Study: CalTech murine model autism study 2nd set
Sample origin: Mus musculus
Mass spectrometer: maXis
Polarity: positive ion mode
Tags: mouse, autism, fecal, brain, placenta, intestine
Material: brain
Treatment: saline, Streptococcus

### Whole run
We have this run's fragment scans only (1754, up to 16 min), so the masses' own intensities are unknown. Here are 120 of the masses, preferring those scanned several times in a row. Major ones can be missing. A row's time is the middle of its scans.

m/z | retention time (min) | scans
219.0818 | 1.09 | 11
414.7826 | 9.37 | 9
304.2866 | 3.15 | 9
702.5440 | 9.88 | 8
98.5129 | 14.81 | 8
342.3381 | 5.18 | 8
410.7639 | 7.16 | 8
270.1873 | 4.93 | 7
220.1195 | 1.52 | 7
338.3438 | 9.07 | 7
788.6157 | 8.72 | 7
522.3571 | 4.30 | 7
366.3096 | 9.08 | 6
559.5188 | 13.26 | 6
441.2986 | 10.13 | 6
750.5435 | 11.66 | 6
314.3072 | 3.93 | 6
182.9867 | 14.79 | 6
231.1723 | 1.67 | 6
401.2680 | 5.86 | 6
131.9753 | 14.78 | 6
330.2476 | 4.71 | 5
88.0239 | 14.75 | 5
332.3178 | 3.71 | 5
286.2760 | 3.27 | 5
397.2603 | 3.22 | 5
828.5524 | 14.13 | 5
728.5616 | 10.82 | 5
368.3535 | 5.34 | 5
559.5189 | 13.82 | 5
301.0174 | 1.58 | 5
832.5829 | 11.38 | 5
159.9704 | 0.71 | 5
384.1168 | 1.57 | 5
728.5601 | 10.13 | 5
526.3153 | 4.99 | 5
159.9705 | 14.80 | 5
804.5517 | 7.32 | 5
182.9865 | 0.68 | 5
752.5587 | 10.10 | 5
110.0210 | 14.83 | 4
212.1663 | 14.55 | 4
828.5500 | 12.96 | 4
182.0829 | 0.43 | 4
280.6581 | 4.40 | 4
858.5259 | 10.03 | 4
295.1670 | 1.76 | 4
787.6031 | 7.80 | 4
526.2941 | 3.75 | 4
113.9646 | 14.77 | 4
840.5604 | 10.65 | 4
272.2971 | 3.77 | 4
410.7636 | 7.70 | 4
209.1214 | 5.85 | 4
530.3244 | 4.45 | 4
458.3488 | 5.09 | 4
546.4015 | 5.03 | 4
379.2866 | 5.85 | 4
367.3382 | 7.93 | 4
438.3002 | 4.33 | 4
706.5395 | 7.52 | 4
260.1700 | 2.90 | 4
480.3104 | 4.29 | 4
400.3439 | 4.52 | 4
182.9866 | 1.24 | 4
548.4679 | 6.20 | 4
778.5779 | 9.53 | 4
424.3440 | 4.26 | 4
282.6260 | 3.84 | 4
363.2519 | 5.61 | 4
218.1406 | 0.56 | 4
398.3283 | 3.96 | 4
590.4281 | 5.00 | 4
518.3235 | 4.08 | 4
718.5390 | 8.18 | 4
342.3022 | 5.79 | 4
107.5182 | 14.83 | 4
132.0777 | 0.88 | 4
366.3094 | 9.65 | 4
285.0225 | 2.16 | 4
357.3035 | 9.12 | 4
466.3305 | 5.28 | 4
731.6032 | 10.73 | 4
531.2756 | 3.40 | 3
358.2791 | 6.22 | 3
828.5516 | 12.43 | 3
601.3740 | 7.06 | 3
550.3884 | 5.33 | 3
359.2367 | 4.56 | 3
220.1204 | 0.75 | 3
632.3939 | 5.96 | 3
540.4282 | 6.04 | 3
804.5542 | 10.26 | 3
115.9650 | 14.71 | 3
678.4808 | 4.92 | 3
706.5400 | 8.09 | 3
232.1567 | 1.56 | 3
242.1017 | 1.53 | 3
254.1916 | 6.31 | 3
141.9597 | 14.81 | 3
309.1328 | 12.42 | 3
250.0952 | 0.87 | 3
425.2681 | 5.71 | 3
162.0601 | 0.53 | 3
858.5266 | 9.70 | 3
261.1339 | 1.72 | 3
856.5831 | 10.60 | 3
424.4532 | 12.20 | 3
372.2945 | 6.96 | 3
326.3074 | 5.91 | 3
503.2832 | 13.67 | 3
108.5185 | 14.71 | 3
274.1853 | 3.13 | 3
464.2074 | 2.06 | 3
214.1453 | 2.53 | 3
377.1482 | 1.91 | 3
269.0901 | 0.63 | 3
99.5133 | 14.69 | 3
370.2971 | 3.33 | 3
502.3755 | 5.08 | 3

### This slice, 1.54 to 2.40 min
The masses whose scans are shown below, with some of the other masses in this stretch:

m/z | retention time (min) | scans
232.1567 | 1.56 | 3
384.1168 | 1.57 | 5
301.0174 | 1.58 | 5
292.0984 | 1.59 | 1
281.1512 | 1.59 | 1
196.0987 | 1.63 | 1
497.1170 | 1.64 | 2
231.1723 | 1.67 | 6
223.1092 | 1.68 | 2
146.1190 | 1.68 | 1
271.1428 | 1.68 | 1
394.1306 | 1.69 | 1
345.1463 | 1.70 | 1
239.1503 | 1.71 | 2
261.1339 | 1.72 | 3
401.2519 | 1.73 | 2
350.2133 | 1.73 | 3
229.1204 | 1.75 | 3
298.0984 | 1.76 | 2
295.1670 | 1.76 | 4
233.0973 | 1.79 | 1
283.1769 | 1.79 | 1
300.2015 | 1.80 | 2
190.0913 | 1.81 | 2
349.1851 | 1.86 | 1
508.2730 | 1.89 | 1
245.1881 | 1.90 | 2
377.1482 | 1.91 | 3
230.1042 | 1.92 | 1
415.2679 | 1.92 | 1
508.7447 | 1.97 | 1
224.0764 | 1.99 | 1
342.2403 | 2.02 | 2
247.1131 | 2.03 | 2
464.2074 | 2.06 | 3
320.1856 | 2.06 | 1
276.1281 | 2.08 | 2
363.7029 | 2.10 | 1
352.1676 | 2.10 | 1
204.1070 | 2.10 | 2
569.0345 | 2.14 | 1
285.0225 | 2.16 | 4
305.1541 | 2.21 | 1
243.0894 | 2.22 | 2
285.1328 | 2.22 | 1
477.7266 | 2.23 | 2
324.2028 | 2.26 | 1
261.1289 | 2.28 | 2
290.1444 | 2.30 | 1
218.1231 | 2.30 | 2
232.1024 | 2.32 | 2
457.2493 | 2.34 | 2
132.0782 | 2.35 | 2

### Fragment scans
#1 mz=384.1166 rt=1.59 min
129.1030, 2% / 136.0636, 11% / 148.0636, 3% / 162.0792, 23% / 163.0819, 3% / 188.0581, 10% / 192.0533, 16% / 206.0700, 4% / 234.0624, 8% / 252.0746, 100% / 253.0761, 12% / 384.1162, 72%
S-N6-succinyladenosine, C14H17N5O8, [M+H]+, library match (level 2). SMILES O=C(O)CC(Nc1ncnc2c1ncn2C1OC(CO)C(O)C1O)C(=O)O. (Nucleosides, nucleotides, and analogues > Purine nucleosides).
Fragment ions:
- 136.0636 = C5H6N5+ protonated adenine
- 148.0636 = C6H6N5+
- 162.0792 = C7H8N5+
- 252.0746 = C9H10N5O4+
- 384.1162 = C14H18N5O8+ (precursor)

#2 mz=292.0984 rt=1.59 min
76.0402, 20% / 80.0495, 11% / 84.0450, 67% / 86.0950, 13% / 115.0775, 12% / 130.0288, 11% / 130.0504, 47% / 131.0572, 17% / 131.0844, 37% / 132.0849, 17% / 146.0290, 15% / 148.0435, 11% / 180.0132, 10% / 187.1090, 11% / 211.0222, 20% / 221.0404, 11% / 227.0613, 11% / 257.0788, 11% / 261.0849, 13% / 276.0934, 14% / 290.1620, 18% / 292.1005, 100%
Small ions: 76.0402 C2H6NO2+.

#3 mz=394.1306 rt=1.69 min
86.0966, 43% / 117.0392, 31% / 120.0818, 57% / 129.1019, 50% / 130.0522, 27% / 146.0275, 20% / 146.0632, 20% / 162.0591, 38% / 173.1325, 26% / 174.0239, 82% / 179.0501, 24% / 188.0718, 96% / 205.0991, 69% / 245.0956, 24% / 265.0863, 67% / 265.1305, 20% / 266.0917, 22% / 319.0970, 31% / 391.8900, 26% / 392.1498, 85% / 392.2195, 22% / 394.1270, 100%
Neutral losses: C2H5NO2 to 319.0970, C5H7NO3 to 265.0863. Small ions: 86.0966 C5H12N+. Often a marker: 86.0966 (leucine or isoleucine immonium); isomers are possible.

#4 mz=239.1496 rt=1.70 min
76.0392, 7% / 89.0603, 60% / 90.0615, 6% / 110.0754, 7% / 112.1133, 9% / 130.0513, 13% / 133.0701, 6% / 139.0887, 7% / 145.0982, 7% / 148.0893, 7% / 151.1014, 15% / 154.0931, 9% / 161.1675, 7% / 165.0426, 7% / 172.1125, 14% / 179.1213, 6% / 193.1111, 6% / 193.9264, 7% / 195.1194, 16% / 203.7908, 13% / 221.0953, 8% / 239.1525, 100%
Small ions: 112.1133 C7H14N+, 89.0603 C4H9O2+, 76.0392 C2H6NO2+. Often a marker: 89.0603 (polyethylene glycol unit); isomers are possible.

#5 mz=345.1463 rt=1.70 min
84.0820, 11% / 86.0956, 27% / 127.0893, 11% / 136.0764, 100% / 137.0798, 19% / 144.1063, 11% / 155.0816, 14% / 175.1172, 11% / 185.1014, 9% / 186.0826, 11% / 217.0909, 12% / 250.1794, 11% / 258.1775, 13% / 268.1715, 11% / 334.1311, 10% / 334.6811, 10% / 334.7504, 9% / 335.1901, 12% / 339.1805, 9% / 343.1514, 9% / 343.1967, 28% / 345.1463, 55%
Small ions: 127.0893 C6H11N2O+, 86.0956 C5H12N+, 84.0820 C5H10N+. Often a marker: 86.0956 (leucine or isoleucine immonium); isomers are possible.

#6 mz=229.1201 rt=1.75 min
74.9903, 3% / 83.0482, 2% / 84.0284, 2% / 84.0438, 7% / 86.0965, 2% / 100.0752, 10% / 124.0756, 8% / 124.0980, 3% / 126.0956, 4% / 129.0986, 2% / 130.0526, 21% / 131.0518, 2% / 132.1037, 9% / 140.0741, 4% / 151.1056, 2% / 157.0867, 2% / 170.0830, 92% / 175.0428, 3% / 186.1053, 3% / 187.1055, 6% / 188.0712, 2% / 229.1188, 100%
Composition C10H17N2O4+; not identified further. Confidence 0.94. Likely class: Carboxylic acids and derivatives.
Fragment ions:
- 84.0438 = C4H6NO+
- 100.0752 = C5H10NO+
- 124.0756 = C7H10NO+
- 130.0526 = C5H8NO3+ loss of C5H9NO
- 132.1037 = C6H14NO2+ loss of C4H3NO2
- 170.0830 = C8H12NO3+ loss of C2H5NO
- 229.1188 = C10H17N2O4+ (precursor)

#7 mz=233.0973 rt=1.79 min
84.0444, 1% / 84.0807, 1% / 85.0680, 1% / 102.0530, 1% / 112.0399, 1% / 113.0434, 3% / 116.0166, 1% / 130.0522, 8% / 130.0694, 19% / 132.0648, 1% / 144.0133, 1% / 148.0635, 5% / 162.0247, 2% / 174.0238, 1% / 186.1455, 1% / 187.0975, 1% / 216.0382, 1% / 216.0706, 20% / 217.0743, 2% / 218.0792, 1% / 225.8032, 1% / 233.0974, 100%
C9H17N2O3S+; most likely C9H16N2O3S as [M+H]+. No structure assigned. Confidence 0.96. Likely class: Carboxylic acids and derivatives.
Fragment ions:
- 84.0444 = C4H6NO+
- 84.0807 = C5H10N+
- 112.0399 = C5H6NO2+
- 113.0434 = C6H9S+
- 116.0166 = C4H6NOS+
- 130.0522 = C5H8NO3+
- 130.0694 = C6H12NS+
- 144.0133 = C5H6NO2S+ loss of C4H11NO
- 162.0247 = C5H8NO3S+ loss of C4H9N
- 216.0706 = C9H14NO3S+ loss of NH3
- 233.0974 = C9H17N2O3S+ (precursor)
Possible structures for C9H16N2O3S [M+H]+ (probability):
- 0.06 C=CCCSCC(N)C(=O)NCC(=O)O (in silico)
- 0.04 CC1(C)CSCC(C(=O)NCC(=O)O)N1 (in silico)
- 0.90 not listed

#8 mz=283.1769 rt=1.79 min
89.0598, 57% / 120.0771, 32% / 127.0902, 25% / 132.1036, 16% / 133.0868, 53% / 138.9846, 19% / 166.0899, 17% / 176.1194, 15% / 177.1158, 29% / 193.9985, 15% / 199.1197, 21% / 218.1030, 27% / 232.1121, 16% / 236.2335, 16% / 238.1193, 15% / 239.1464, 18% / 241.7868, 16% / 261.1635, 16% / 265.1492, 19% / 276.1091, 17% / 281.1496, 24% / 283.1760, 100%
[M+H]+ of C12H26O7; best candidate, uncertain: Hexaethylene glycol, OCCOCCOCCOCCOCCOCCO. Much of the strong signal is not assigned to this ion.

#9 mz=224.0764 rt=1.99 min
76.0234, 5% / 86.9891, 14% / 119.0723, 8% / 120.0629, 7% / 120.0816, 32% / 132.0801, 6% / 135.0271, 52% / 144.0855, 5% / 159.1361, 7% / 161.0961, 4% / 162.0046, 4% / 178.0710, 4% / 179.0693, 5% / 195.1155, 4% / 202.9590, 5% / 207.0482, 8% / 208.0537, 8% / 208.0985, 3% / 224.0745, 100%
C11H14NO2S+; most likely C11H13NO2S as [M+H]+. No structure assigned. Confidence 0.94. Likely class: Carboxylic acids and derivatives.
Fragment ions:
- 76.0234 = C2H6NS+
- 86.9891 = C3H3OS+
- 120.0816 = C8H10N+
- 132.0801 = C9H10N+ loss of C2H4O2S
- 135.0271 = C8H7S+ loss of C3H7NO2
- 161.0961 = C11H13O+ loss of HNOS
- 178.0710 = C10H12NS+ loss of CH2O2
- 207.0482 = C11H11O2S+ loss of NH3
- 224.0745 = C11H14NO2S+ (precursor)
Possible structures for C11H13NO2S [M+H]+ (probability):
- 0.37 2-benzyl-1,3-thiazolidine-4-carboxylic acid, O=C(O)C1CSC(Cc2ccccc2)N1
- 0.04 2-(4-methylphenyl)-1,3-thiazolidine-4-carboxylic acid, Cc1ccc(C2NC(C(=O)O)CS2)cc1
- 0.59 not listed

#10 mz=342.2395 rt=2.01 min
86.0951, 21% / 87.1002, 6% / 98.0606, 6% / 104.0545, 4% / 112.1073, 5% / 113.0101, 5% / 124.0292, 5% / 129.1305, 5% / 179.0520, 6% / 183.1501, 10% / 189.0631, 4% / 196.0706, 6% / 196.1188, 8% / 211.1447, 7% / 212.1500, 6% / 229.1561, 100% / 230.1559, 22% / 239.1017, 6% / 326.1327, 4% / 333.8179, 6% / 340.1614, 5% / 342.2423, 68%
Tentatively diprotin A, CCC(C)C(N)C(=O)N1CCCC1C(=O)NC(C(=O)O)C(C)CC or a related isomer (C17H31N3O4, [M+H]+). Confidence 0.57. Likely class: Carboxylic acids and derivatives.
Fragment ions:
- 98.0606 = C5H8NO+
- 179.0520 = C13H7O+
- 183.1501 = C10H19N2O+
- 211.1447 = C11H19N2O2+
- 229.1561 = C11H21N2O3+
- 230.1559 = C15H20NO+
- 342.2423 = C17H32N3O4+ (precursor)
Possible structures for C17H31N3O4 [M+H]+ (probability):
- 0.34 diprotin A, CCC(C)C(N)C(=O)N1CCCC1C(=O)NC(C(=O)O)C(C)CC
- 0.05 Ile-Pro-Leu, CCC(C)C(N)C(=O)N1CCCC1C(=O)NC(CC(C)C)C(=O)O
- 0.04 Leu-Pro-Ile, CCC(C)C(NC(=O)C1CCCN1C(=O)C(N)CC(C)C)C(=O)O
- 0.03 CCC(C)C(N)C(=O)N1CCC(C(=O)NC(C(=O)O)C(C)C)CC1
- 0.54 not listed

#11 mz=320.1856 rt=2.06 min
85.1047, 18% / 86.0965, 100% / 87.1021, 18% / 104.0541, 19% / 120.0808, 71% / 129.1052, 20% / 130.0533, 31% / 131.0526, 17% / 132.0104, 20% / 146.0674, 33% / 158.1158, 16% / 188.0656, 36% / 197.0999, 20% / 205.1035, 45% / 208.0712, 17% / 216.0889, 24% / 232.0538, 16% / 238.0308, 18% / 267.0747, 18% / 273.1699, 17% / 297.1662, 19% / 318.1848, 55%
Small ions: 86.0965 C5H12N+. Often a marker: 86.0965 (leucine or isoleucine immonium); isomers are possible.

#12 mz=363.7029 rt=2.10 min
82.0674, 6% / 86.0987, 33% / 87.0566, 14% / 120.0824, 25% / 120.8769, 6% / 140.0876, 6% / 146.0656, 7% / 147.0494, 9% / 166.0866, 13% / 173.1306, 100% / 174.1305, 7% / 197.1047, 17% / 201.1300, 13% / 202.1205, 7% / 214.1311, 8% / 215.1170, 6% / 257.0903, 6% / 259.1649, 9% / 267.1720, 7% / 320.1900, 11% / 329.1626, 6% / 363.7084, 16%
Small ions: 87.0566 C3H7N2O+, 86.0987 C5H12N+, 82.0674 C5H8N+. Often a marker: 86.0987 (leucine or isoleucine immonium); isomers are possible.

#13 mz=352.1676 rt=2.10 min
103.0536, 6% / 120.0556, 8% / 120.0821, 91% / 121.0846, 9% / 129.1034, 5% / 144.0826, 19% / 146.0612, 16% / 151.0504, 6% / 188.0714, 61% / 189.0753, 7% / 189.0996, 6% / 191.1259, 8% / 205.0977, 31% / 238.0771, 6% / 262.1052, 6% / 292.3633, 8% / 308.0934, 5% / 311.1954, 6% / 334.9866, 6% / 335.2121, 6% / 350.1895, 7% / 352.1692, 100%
Tentative: H-phe-trp-oh (C20H21N3O3, [M+H]+), NC(Cc1ccccc1)C(=O)NC(Cc1c[nH]c2ccccc12)C(=O)O, or a close isomer. Belongs to Carboxylic acids and derivatives.
Fragment ions:
- 103.0536 = C8H7+
- 120.0821 = C8H10N+
- 146.0612 = C9H8NO+
- 188.0714 = C11H10NO2+
- 205.0977 = C11H13N2O2+
- 352.1692 = C20H22N3O3+ (precursor)

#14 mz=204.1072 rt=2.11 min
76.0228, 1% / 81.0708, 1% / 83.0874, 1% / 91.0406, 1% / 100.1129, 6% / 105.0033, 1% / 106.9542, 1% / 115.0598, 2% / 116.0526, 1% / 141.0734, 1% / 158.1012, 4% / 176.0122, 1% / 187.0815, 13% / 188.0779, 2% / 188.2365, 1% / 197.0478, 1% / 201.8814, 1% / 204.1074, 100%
C9H18NO2S+; most likely C9H17NO2S as [M+H]+. No structure assigned. Confidence 0.98. Likely class: Carboxylic acids and derivatives.
Fragment ions:
- 76.0228 = C2H6NS+
- 81.0708 = C6H9+
- 83.0874 = C6H11+
- 100.1129 = C6H14N+
- 115.0598 = C6H11S+ loss of C3H7NO2
- 116.0526 = C5H10NS+ loss of C4H8O2
- 141.0734 = C8H13S+ loss of CH5NO2
- 158.1012 = C8H16NS+ loss of CH2O2
- 187.0815 = C9H15O2S+ loss of NH3
- 204.1074 = C9H18NO2S+ (precursor)
Possible structures for C9H17NO2S [M+H]+ (probability):
- 0.25 2-pentyl-1,3-thiazolidine-4-carboxylic acid, CCCCCC1NC(C(=O)O)CS1
- 0.10 2-pentan-2-yl-1,3-thiazolidine-4-carboxylic acid, CCCC(C)C1NC(C(=O)O)CS1
- 0.06 CC(C)CCC1NC(C(=O)O)CS1 (in silico)
- 0.59 not listed

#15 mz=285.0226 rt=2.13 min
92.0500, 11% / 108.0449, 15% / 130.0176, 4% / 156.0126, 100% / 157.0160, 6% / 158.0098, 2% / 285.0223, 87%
Sulfachloropyridazine, C10H9ClN4O2S, [M+H]+, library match (level 2). SMILES Nc1ccc(S(=O)(=O)Nc2ccc(Cl)nn2)cc1 The spectrum does not separate it from Sulfaclozine (Nc1ccc(S(=O)(=O)Nc2cncc(Cl)n2)cc1). Class: Benzenoids > Benzene and substituted derivatives.
Fragment ions:
- 92.0500 = C6H6N+
- 108.0449 = C6H6NO+
- 130.0176 = C4H5ClN3+
- 156.0126 = C6H6NO2S+
- 285.0223 = C10H10ClN4O2S+ (precursor)

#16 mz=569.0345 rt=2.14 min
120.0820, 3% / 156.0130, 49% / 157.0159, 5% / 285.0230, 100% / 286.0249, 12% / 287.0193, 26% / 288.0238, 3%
Comes out with scan 15, and the two masses fit one molecule, C10H9ClN4O2S, as [M+H]+ there and [2M+H]+ here. That would make the ion C20H19Cl2N8O4S2+.

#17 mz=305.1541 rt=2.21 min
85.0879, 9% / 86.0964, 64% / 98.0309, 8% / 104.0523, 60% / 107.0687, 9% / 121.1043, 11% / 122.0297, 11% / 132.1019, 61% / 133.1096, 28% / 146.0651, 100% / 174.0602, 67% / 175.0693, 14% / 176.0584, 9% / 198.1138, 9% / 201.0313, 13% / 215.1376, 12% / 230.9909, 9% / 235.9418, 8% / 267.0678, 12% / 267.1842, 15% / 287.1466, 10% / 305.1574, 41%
Ion formula probably C13H25N2O4S+. Confidence 0.56. Likely class: Carboxylic acids and derivatives.
Fragment ions:
- 86.0964 = C5H12N+
- 104.0523 = C4H10NS+
- 122.0297 = C3H8NO2S+
- 132.1019 = C6H14NO2+
- 146.0651 = C6H12NOS+
- 174.0602 = C7H12NO2S+
- 198.1138 = C10H16NO3+
- 287.1466 = C13H23N2O3S+ loss of H2O
- 305.1574 = C13H25N2O4S+ (precursor)
Possible structures for C13H24N2O4S [M+H]+ (probability):
- 0.22 N-acetyl-methionyl-leucine, CSCCC(NC(C)=O)C(=O)NC(CC(C)C)C(=O)O
- 0.17 N-acetyl-methionyl-isoleucine, CCC(C)C(NC(=O)C(CCSC)NC(C)=O)C(=O)O
- 0.61 not listed

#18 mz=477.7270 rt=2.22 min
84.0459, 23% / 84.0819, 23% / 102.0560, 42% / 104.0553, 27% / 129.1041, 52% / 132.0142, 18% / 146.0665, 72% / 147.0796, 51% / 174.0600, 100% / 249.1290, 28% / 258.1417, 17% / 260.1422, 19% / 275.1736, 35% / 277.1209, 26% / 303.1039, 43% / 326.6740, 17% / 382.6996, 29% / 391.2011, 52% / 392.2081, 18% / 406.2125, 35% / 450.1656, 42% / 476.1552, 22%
Small ions: 102.0560 C4H8NO2+, 84.0819 C5H10N+, 84.0459 C4H6NO+. Often a marker: 84.0819 (lysine or pipecolate immonium), 84.0459 (glutamate or glutamine fragment); isomers are possible.

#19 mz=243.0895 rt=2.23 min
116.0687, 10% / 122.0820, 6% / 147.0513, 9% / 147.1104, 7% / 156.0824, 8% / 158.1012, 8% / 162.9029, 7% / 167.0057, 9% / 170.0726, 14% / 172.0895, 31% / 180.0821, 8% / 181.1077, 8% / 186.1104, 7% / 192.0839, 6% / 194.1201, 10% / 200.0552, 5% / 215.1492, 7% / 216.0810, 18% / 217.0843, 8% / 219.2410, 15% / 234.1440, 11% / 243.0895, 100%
[M+H]+ of C12H10N4O2; best candidate, uncertain: lumichrome, Cc1cc2nc3[nH]c(=O)[nH]c(=O)c3nc2cc1C.

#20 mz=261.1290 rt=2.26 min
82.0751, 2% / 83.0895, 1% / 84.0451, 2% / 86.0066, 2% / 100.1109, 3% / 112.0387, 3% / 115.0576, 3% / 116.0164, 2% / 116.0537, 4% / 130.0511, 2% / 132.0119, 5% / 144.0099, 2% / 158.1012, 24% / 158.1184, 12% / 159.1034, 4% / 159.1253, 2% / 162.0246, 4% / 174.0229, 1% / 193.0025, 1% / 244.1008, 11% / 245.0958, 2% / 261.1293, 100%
Tentatively 2-[(2-pentyl-1,3-thiazolidine-4-carbonyl)amino]acetic acid, CCCCCC1NC(C(=O)NCC(=O)O)CS1 or a related isomer (C11H20N2O3S, [M+H]+). Confidence 0.62. Likely class: Carboxylic acids and derivatives.
Fragment ions:
- 84.0451 = C4H6NO+
- 86.0066 = C3H4NS+
- 112.0387 = C5H6NO2+
- 115.0576 = C6H11S+
- 116.0164 = C4H6NOS+
- 116.0537 = C5H10NS+
- 130.0511 = C5H8NO3+
- 132.0119 = C4H6NO2S+
- 158.1012 = C8H16NS+
- 158.1184 = C8H16NO2+
- 162.0246 = C5H8NO3S+ loss of C6H13N
- 174.0229 = C6H8NO3S+ loss of C5H13N
- 244.1008 = C11H18NO3S+ loss of NH3
- 245.0958 = C10H17N2O3S+ loss of CH4
- 261.1293 = C11H21N2O3S+ (precursor)

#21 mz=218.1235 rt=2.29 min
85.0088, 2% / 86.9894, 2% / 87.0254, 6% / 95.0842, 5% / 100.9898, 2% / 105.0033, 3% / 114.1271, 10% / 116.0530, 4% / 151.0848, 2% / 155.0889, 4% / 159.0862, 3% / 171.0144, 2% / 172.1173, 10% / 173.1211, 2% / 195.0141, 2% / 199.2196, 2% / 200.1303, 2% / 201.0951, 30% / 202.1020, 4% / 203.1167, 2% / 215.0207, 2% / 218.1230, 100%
Candidate ion formulas, none certain: C10H20NO2S+, score 0.68. If right, neutral C10H19NO2S, [M+H]+. If C10H20NO2S+: peaks explained: 201.0951 C10H17O2S+, 172.1173 C9H18NS+, 159.0862 C8H15OS+, 155.0889 C9H15S+, 116.0530 C5H10NS+, 114.1271 C7H16N+, 86.9894 C3H3OS+. Neutral losses: CH2O2 to 172.1173.

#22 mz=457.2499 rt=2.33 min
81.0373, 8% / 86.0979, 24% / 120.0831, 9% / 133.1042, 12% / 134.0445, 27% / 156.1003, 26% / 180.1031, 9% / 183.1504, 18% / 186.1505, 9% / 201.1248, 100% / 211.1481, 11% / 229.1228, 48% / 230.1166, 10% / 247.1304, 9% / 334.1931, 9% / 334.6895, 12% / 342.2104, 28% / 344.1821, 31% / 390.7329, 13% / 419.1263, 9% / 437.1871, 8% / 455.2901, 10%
Small ions: 86.0979 C5H12N+. Often a marker: 86.0979 (leucine or isoleucine immonium); isomers are possible.

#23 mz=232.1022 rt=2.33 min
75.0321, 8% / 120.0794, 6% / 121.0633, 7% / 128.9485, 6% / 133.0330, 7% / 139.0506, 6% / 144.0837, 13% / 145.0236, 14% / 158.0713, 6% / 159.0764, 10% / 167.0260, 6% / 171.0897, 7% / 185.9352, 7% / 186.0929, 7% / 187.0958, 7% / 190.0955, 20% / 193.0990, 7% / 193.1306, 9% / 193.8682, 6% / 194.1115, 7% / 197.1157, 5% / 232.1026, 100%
Ion formula probably C10H18NO3S+. This scan alone may not settle the call.

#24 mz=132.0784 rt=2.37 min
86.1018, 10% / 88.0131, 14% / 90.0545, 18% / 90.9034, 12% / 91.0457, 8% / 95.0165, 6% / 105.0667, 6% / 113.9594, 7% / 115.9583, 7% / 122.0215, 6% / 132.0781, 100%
Ion formula probably C4H10N3O2+. This scan alone may not settle the call.

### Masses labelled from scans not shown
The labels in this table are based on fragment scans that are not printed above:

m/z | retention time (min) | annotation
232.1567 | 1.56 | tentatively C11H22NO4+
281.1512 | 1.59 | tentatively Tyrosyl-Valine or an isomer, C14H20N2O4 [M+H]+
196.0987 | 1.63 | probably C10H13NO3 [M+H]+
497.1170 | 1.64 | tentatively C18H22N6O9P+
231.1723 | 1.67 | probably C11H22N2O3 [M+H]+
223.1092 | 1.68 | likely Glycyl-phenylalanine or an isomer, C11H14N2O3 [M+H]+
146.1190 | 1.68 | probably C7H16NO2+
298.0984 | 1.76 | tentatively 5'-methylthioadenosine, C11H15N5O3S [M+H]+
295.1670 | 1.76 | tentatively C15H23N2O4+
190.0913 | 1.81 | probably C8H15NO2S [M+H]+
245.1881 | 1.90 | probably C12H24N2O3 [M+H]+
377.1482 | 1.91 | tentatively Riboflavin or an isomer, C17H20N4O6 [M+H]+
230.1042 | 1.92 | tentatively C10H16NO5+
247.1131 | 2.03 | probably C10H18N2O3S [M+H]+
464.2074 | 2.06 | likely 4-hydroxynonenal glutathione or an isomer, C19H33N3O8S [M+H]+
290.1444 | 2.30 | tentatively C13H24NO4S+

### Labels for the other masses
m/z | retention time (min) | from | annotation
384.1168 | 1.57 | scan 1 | putatively S-N6-succinyladenosine, C14H17N5O8 [M+H]+
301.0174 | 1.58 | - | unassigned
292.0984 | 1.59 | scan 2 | unassigned
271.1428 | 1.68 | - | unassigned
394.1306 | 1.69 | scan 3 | unassigned
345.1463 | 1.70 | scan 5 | unassigned
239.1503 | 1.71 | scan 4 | unassigned
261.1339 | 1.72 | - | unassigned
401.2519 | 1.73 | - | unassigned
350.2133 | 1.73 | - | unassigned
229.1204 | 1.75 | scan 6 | C10H17N2O4+
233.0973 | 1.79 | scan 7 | probably C9H16N2O3S [M+H]+
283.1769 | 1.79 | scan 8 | tentatively Hexaethylene glycol, C12H26O7 [M+H]+ (the spectrum may be mixed), usually a lab contaminant
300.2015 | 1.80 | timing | probably [M+NH4]+ of the molecule that gives 283.1769 (tentatively Hexaethylene glycol), usually a lab contaminant
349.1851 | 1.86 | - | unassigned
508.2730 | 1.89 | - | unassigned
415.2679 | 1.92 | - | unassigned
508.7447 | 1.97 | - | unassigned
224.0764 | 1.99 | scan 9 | probably C11H13NO2S [M+H]+
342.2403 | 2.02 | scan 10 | tentatively diprotin A or an isomer, C17H31N3O4 [M+H]+
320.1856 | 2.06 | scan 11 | unassigned
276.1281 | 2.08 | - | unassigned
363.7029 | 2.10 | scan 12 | unassigned
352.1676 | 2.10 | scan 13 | tentatively H-phe-trp-oh or an isomer, C20H21N3O3 [M+H]+
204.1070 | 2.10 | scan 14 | probably C9H17NO2S [M+H]+
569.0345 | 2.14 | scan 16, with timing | probably [2M+H]+ of the molecule that gives 285.0225 (putatively Sulfachloropyridazine or an isomer), often an added standard
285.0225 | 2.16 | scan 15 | putatively Sulfachloropyridazine or an isomer, C10H9ClN4O2S [M+H]+, often an added standard
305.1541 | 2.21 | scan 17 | tentatively C13H25N2O4S+
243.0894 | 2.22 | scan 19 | tentatively lumichrome, C12H10N4O2 [M+H]+
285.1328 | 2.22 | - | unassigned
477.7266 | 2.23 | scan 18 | unassigned
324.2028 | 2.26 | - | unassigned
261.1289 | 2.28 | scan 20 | tentatively 2-[(2-pentyl-1,3-thiazolidine-4-carbonyl)amino]acetic acid or an isomer, C11H20N2O3S [M+H]+
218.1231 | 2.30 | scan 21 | unassigned
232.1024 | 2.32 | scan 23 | tentatively C10H18NO3S+
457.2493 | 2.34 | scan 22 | unassigned
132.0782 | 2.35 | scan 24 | tentatively C4H10N3O2+

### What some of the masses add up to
- At 1.79 min, 2 masses probably come from one molecule, tentatively Hexaethylene glycol (C12H26O7), usually a lab contaminant: 283.1769 [M+H]+ and 300.2015 [M+NH4]+.
- At 2.16 min, 2 masses probably come from one molecule, putatively Sulfachloropyridazine or an isomer (C10H9ClN4O2S), often an added standard: 285.0225 [M+H]+ and 569.0345 [2M+H]+.